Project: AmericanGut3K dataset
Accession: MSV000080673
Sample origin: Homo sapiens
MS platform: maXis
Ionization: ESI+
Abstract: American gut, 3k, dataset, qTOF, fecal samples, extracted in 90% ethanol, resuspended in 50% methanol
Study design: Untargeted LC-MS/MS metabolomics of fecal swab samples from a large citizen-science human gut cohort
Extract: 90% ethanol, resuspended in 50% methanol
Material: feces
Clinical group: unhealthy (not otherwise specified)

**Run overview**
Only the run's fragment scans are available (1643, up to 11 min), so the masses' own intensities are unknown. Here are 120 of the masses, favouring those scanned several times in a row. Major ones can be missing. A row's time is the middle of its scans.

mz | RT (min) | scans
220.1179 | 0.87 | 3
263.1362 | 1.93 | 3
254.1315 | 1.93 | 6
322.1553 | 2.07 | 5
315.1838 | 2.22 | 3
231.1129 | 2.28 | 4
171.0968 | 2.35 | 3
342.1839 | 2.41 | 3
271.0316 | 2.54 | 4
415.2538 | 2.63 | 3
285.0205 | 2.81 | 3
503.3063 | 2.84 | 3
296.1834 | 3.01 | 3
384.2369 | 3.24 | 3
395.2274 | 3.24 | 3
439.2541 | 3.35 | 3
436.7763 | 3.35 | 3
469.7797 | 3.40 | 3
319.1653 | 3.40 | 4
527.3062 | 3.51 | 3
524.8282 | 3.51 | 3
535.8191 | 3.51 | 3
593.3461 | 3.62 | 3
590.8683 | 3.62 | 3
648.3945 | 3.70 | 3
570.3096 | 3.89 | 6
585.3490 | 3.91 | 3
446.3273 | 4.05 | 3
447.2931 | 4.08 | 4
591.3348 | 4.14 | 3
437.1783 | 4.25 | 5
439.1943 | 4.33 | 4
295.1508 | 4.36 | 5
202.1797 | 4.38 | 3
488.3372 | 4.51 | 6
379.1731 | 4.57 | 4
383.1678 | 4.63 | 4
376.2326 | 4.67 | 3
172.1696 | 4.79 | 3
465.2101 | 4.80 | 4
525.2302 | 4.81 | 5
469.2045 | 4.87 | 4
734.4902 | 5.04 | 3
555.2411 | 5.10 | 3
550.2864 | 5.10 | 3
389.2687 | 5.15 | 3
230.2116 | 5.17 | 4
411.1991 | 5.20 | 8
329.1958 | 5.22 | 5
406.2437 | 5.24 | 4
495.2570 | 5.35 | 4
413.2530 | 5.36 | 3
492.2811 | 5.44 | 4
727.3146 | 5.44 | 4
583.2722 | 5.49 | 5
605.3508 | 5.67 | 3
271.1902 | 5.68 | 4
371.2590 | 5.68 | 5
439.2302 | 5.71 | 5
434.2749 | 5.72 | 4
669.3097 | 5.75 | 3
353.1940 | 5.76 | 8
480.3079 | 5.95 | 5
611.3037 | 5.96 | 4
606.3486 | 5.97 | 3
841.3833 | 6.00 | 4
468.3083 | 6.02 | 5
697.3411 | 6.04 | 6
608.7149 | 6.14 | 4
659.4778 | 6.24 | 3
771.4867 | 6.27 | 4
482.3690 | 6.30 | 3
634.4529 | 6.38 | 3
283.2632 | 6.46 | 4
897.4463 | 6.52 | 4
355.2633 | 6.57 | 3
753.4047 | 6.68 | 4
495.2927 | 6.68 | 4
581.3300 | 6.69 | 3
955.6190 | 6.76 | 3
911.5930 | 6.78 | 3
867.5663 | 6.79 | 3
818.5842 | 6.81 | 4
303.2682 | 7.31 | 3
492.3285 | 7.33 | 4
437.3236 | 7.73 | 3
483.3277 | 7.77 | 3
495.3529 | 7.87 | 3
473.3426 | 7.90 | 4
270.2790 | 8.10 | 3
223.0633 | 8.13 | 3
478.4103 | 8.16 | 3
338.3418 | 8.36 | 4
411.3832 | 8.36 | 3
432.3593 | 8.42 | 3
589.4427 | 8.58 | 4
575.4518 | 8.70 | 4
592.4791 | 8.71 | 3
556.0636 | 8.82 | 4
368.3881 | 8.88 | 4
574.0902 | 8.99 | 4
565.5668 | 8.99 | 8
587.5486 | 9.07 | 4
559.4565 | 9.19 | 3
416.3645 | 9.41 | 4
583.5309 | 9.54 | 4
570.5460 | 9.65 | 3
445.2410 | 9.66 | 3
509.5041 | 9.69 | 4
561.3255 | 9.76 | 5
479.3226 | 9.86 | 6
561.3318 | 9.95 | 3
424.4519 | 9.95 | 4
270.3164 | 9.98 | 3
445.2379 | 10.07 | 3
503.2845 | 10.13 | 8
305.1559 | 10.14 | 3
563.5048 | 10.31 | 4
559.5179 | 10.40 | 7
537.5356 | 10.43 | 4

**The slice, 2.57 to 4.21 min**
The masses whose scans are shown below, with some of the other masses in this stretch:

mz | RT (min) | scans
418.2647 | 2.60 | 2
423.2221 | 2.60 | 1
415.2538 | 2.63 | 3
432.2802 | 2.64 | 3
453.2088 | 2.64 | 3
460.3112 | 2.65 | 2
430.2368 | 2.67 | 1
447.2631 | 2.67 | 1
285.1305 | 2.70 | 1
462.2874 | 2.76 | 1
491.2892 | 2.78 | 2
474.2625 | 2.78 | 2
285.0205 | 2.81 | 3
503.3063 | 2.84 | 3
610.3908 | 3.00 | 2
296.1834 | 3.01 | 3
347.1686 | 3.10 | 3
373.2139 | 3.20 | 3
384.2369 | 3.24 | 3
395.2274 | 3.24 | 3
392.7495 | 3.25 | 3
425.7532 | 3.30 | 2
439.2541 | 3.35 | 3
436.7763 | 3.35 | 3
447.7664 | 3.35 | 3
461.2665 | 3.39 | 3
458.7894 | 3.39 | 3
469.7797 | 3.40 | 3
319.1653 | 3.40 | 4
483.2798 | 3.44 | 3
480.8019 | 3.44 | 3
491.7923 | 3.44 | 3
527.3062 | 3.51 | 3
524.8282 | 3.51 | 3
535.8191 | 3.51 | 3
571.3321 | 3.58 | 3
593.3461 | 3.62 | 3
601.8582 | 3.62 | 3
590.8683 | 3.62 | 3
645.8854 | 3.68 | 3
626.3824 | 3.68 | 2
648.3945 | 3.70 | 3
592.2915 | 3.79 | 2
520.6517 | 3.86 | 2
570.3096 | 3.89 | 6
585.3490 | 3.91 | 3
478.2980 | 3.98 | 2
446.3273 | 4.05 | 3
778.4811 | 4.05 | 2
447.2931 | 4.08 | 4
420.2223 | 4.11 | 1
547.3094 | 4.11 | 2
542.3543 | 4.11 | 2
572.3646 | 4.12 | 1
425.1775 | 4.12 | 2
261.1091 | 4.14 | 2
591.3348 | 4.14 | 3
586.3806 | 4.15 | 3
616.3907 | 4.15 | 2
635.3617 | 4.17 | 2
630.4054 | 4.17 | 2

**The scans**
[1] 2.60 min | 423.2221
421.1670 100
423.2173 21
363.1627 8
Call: Tentative composition C26H32ClN2O+. This scan alone may not settle the call. Some main peaks are unassigned, so the spectrum may be mixed.

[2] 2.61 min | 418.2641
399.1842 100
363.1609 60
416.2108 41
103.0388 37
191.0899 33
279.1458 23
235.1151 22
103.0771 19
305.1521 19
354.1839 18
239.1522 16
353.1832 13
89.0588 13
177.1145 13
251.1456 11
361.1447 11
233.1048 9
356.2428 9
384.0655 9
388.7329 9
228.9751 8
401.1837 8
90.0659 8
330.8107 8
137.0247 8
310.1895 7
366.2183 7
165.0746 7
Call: By mass alone: 103.0388 C4H7O3+, 89.0588 C4H9O2+. Formula: undetermined. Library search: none.

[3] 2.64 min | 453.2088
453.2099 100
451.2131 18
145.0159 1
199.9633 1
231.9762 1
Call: Ion formula C18H38KO10+; adduct and structure open. Another ion of the same compound would help confirm this.

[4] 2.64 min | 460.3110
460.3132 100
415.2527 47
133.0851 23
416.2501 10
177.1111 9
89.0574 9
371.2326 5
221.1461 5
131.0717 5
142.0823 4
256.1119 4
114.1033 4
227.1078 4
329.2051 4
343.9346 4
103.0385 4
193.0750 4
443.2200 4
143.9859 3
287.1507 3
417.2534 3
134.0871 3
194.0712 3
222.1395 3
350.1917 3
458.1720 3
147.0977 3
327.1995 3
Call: Neutral losses: C2H7N to 415.2527. Ion C20H46NO10+, likely [M+NH4]+ of C20H42O10; structure open. This scan alone may not settle the call. (p = 0.80).
Ranked candidates for C20H42O10 [M+NH4]+:
- PEG-10EO, CCOCCOCCOCCOCCOCCOCCOCCOCCOCCO (0.39)
- other (0.61)

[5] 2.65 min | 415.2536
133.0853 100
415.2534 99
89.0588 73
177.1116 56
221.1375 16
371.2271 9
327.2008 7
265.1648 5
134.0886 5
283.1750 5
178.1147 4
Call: Neutral formula C18H38O10 ([M+H]+); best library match Nonaethylene glycol, SMILES OCCOCCOCCOCCOCCOCCOCCOCCOCCO.

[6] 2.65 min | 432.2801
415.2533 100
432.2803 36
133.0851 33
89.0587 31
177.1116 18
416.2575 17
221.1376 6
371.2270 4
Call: Comes out with scan 5, and the two masses fit one molecule, C18H38O10, as [M+H]+ there and [M+NH4]+ here. Neutral losses: NH3 to 415.2533. [M+NH4]+ of C18H38O10, probably Nonaethylene glycol, OCCOCCOCCOCCOCCOCCOCCOCCOCCO. (p = 0.87). Class: Organooxygen compounds.
Ranked candidates for C18H38O10 [M+NH4]+:
- Nonaethylene glycol, OCCOCCOCCOCCOCCOCCOCCOCCOCCO (0.87)
- other (0.13)

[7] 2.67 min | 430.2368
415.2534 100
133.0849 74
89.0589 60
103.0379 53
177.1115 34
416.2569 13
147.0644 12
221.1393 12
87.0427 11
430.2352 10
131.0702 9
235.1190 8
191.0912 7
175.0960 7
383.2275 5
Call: By mass alone: 131.0702 C6H11O3+, 103.0379 C4H7O3+, 89.0589 C4H9O2+, 87.0427 C4H7O2+. Possible markers: 89.0589 (polyethylene glycol unit). Formula: undetermined. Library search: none.

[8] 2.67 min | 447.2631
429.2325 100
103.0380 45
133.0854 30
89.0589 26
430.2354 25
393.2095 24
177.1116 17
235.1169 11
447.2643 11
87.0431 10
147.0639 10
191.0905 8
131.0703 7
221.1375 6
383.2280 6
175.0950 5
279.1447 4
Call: By mass alone: 131.0703 C6H11O3+, 103.0380 C4H7O3+, 89.0589 C4H9O2+, 87.0431 C4H7O2+. Possible markers: 89.0589 (polyethylene glycol unit). Formula: undetermined. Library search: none.

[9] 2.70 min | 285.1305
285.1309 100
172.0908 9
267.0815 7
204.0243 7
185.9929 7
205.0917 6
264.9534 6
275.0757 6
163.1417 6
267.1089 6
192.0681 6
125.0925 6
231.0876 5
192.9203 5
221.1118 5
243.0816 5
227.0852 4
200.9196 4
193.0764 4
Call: Neutral losses: C3H6 to 243.0816. Ion formula C12H22NaO6+; adduct and structure open. Another ion of the same compound would help confirm this.

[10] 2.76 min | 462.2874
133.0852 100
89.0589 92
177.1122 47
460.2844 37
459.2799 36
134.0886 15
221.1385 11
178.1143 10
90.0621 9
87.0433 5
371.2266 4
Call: Tentative composition C19H44NO11+. This scan alone may not settle the call. (p = 0.71).
Ranked candidates for C19H40O11 [M+NH4]+:
- OCCOCCOCCOCCOCCOCCOCCOCCOCCOCO (0.18)
- other (0.82)

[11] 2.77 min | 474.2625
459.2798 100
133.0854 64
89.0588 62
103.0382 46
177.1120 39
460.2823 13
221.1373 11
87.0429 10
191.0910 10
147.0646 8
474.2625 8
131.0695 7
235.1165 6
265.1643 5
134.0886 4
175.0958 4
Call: By mass alone: 103.0382 C4H7O3+, 89.0588 C4H9O2+, 87.0429 C4H7O2+. Possible markers: 89.0588 (polyethylene glycol unit). Formula: undetermined. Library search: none.

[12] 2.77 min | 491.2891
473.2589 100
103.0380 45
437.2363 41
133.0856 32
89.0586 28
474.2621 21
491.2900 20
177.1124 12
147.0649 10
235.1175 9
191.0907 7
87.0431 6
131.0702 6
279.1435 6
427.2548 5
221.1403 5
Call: Tentative composition C28H44O5P+. The call may need more than this one scan.

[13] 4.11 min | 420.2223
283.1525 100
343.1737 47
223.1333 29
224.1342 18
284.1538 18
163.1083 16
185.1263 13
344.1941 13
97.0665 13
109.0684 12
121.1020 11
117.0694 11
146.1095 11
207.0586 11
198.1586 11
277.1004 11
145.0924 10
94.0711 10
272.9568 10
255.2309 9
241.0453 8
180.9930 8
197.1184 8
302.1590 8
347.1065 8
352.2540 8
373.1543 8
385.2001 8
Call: Tentative composition C19H34NO9+. This scan alone may not settle the call. (p = 0.76)

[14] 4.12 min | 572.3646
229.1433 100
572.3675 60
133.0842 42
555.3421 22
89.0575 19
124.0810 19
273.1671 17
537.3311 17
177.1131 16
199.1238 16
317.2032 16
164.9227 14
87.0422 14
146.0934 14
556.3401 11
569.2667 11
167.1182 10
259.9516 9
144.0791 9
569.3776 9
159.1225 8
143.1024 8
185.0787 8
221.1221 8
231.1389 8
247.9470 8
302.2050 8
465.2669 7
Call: By mass alone: 167.1182 C9H15N2O+, 159.1225 C6H15N4O+. Formula: undetermined. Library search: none.

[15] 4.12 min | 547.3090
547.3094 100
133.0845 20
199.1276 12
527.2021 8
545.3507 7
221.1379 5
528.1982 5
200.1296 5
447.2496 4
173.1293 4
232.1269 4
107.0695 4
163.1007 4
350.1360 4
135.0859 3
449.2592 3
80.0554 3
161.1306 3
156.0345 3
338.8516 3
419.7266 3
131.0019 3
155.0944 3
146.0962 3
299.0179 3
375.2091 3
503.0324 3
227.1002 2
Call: Tentative composition C27H47O11+. This scan alone may not settle the call.

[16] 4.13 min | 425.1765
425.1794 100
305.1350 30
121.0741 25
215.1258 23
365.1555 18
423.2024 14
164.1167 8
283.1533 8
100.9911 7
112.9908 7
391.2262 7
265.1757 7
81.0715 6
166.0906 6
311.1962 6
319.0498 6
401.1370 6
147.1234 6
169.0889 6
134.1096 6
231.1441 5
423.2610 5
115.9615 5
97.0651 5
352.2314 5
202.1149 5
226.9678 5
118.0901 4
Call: Neutral losses: C2H4O2 to 365.1555. By mass alone: 147.1234 C5H15N4O+, 97.0651 C6H9O+. Formula: undetermined. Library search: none.

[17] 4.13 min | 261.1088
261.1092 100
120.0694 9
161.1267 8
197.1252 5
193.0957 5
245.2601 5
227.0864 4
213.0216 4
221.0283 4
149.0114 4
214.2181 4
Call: Tentative composition C13H18NaO4+. Another ion of the same compound would help confirm this.

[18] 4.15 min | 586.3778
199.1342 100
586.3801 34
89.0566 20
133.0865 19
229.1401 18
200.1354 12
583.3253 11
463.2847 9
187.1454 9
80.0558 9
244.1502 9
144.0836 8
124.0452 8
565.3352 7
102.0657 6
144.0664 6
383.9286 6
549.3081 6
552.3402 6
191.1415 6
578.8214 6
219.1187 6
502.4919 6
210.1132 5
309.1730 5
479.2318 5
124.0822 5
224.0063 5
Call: Tentative composition C27H56NO12+. This scan alone may not settle the call. (p = 0.79)

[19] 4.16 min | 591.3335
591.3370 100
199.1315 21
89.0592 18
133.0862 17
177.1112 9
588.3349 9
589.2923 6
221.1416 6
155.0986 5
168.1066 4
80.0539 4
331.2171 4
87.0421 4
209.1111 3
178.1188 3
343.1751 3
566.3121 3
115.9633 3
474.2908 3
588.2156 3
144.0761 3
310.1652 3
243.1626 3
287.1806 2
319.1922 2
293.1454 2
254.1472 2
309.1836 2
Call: By mass alone: 133.0862 C6H13O3+, 89.0592 C4H9O2+. Possible markers: 133.0862 (polyethylene glycol unit), 89.0592 (polyethylene glycol unit). Formula: undetermined. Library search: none.

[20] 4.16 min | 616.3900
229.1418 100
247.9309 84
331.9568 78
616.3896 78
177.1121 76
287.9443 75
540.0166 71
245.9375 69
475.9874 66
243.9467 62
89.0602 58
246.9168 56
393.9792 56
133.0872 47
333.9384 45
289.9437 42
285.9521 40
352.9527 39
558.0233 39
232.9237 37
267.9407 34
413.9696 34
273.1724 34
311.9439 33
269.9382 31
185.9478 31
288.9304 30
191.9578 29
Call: Tentative composition C28H58NO13+. This scan alone may not settle the call. Some main peaks are unassigned, so the spectrum may be mixed.

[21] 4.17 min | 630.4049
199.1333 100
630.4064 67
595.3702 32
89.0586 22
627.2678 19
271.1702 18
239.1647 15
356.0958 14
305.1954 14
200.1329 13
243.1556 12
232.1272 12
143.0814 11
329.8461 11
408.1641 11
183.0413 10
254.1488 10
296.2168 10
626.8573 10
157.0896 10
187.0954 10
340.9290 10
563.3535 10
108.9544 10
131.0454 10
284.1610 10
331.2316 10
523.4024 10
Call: Ion C29H60NO13+, likely [M+NH4]+ of C29H56O13; structure open. This scan alone may not settle the call. (p = 0.78)

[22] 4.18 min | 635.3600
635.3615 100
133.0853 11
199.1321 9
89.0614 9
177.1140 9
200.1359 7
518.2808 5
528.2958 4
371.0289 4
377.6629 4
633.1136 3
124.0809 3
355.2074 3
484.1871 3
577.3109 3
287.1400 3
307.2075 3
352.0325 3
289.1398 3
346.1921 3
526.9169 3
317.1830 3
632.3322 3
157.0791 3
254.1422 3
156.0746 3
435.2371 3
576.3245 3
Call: Elutes with scan 21, and together they fit one molecule, C29H56O13, as [M+NH4]+ there and [M+Na]+ here. That would make the ion C29H56NaO13+.

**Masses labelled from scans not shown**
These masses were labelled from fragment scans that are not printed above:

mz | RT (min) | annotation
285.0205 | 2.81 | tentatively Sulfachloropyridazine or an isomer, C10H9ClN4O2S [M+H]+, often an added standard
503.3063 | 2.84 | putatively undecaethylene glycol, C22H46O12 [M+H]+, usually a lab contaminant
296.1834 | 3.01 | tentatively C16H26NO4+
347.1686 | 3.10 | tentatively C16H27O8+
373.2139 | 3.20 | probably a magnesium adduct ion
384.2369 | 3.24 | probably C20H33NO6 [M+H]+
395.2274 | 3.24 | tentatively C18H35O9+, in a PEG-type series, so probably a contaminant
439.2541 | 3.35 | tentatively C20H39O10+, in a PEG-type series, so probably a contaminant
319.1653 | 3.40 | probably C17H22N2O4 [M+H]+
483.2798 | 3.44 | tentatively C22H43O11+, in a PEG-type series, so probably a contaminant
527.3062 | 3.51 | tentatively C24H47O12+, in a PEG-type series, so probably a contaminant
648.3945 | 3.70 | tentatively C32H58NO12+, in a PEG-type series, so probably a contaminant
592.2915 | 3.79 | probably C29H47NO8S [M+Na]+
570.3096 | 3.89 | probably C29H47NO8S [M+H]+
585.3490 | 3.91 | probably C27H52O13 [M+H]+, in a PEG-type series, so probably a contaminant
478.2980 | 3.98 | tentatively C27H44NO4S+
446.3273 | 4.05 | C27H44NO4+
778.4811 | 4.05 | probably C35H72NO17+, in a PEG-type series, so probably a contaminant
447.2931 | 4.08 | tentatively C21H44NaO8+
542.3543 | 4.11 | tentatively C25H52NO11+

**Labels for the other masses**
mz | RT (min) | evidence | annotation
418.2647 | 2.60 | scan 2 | no label
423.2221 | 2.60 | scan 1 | tentatively C26H32ClN2O+ (the spectrum may be mixed)
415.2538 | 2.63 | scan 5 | putatively Nonaethylene glycol, C18H38O10 [M+H]+, usually a lab contaminant
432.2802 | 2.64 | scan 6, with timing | probably [M+NH4]+ of the molecule that gives 415.2538 (putatively Nonaethylene glycol), usually a lab contaminant
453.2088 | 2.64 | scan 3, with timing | probably [M+K]+ of the molecule that gives 415.2538 (putatively Nonaethylene glycol), usually a lab contaminant
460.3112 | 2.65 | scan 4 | probably C20H42O10 [M+NH4]+
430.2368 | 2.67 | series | likely a PEG-type polymer or detergent, one of a series with steps of C2H4O
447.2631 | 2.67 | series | likely a PEG-type polymer or detergent, one of a series with steps of C2H4O
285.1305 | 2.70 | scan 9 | probably C12H22NaO6+
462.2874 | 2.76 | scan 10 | tentatively C19H44NO11+
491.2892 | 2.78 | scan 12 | tentatively C28H44O5P+, in a PEG-type series, so probably a contaminant
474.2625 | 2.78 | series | likely a PEG-type polymer or detergent, one of a series with steps of C2H4O
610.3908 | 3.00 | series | likely a PEG-type polymer or detergent, one of a series with steps of C2H4O
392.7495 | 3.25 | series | likely a PEG-type polymer or detergent, one of a series with steps of C2H4O
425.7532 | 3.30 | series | likely a PEG-type polymer or detergent, one of a series with steps of C2H4O
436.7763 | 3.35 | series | likely a PEG-type polymer or detergent, one of a series with steps of C2H4O
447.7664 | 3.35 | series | likely a PEG-type polymer or detergent, one of a series with steps of C2H4O
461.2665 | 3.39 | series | likely a PEG-type polymer or detergent, one of a series with steps of C2H4O
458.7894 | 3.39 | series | likely a PEG-type polymer or detergent, one of a series with steps of C2H4O
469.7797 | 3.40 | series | likely a PEG-type polymer or detergent, one of a series with steps of C2H4O
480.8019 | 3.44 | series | likely a PEG-type polymer or detergent, one of a series with steps of C2H4O
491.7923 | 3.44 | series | likely a PEG-type polymer or detergent, one of a series with steps of C2H4O
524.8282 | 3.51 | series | likely a PEG-type polymer or detergent, one of a series with steps of C2H4O
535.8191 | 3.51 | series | likely a PEG-type polymer or detergent, one of a series with steps of C2H4O
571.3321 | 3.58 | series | likely a PEG-type polymer or detergent, one of a series with steps of C2H4O
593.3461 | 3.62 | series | likely a PEG-type polymer or detergent, one of a series with steps of C2H4O
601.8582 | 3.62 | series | likely a PEG-type polymer or detergent, one of a series with steps of C2H4O
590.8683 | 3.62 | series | likely a PEG-type polymer or detergent, one of a series with steps of C2H4O
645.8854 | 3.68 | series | likely a PEG-type polymer or detergent, one of a series with steps of C2H4O
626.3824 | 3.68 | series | likely a PEG-type polymer or detergent, one of a series with steps of C2H4O
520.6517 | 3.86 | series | likely a PEG-type polymer or detergent, one of a series with steps of C2H4O
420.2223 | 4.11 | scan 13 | tentatively C19H34NO9+
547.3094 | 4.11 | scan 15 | tentatively C27H47O11+
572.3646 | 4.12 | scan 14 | no label
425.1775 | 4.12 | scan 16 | no label
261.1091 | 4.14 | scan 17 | tentatively C13H18NaO4+
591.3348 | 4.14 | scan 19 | no label
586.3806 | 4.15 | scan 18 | tentatively C27H56NO12+
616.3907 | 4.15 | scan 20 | tentatively C28H58NO13+ (the spectrum may be mixed)
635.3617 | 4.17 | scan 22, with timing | probably [M+Na]+ of the molecule that gives 630.4054 (C29H56O13)
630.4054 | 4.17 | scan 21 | probably C29H56O13 [M+NH4]+

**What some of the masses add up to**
- At 2.63 min, 3 masses probably come from one molecule, putatively Nonaethylene glycol (C18H38O10), usually a lab contaminant: 415.2538 [M+H]+, 432.2802 [M+NH4]+ and 453.2088 [M+K]+.
- At 4.17 min, 2 masses probably come from one molecule, C29H56O13: 630.4054 [M+NH4]+ and 635.3617 [M+Na]+.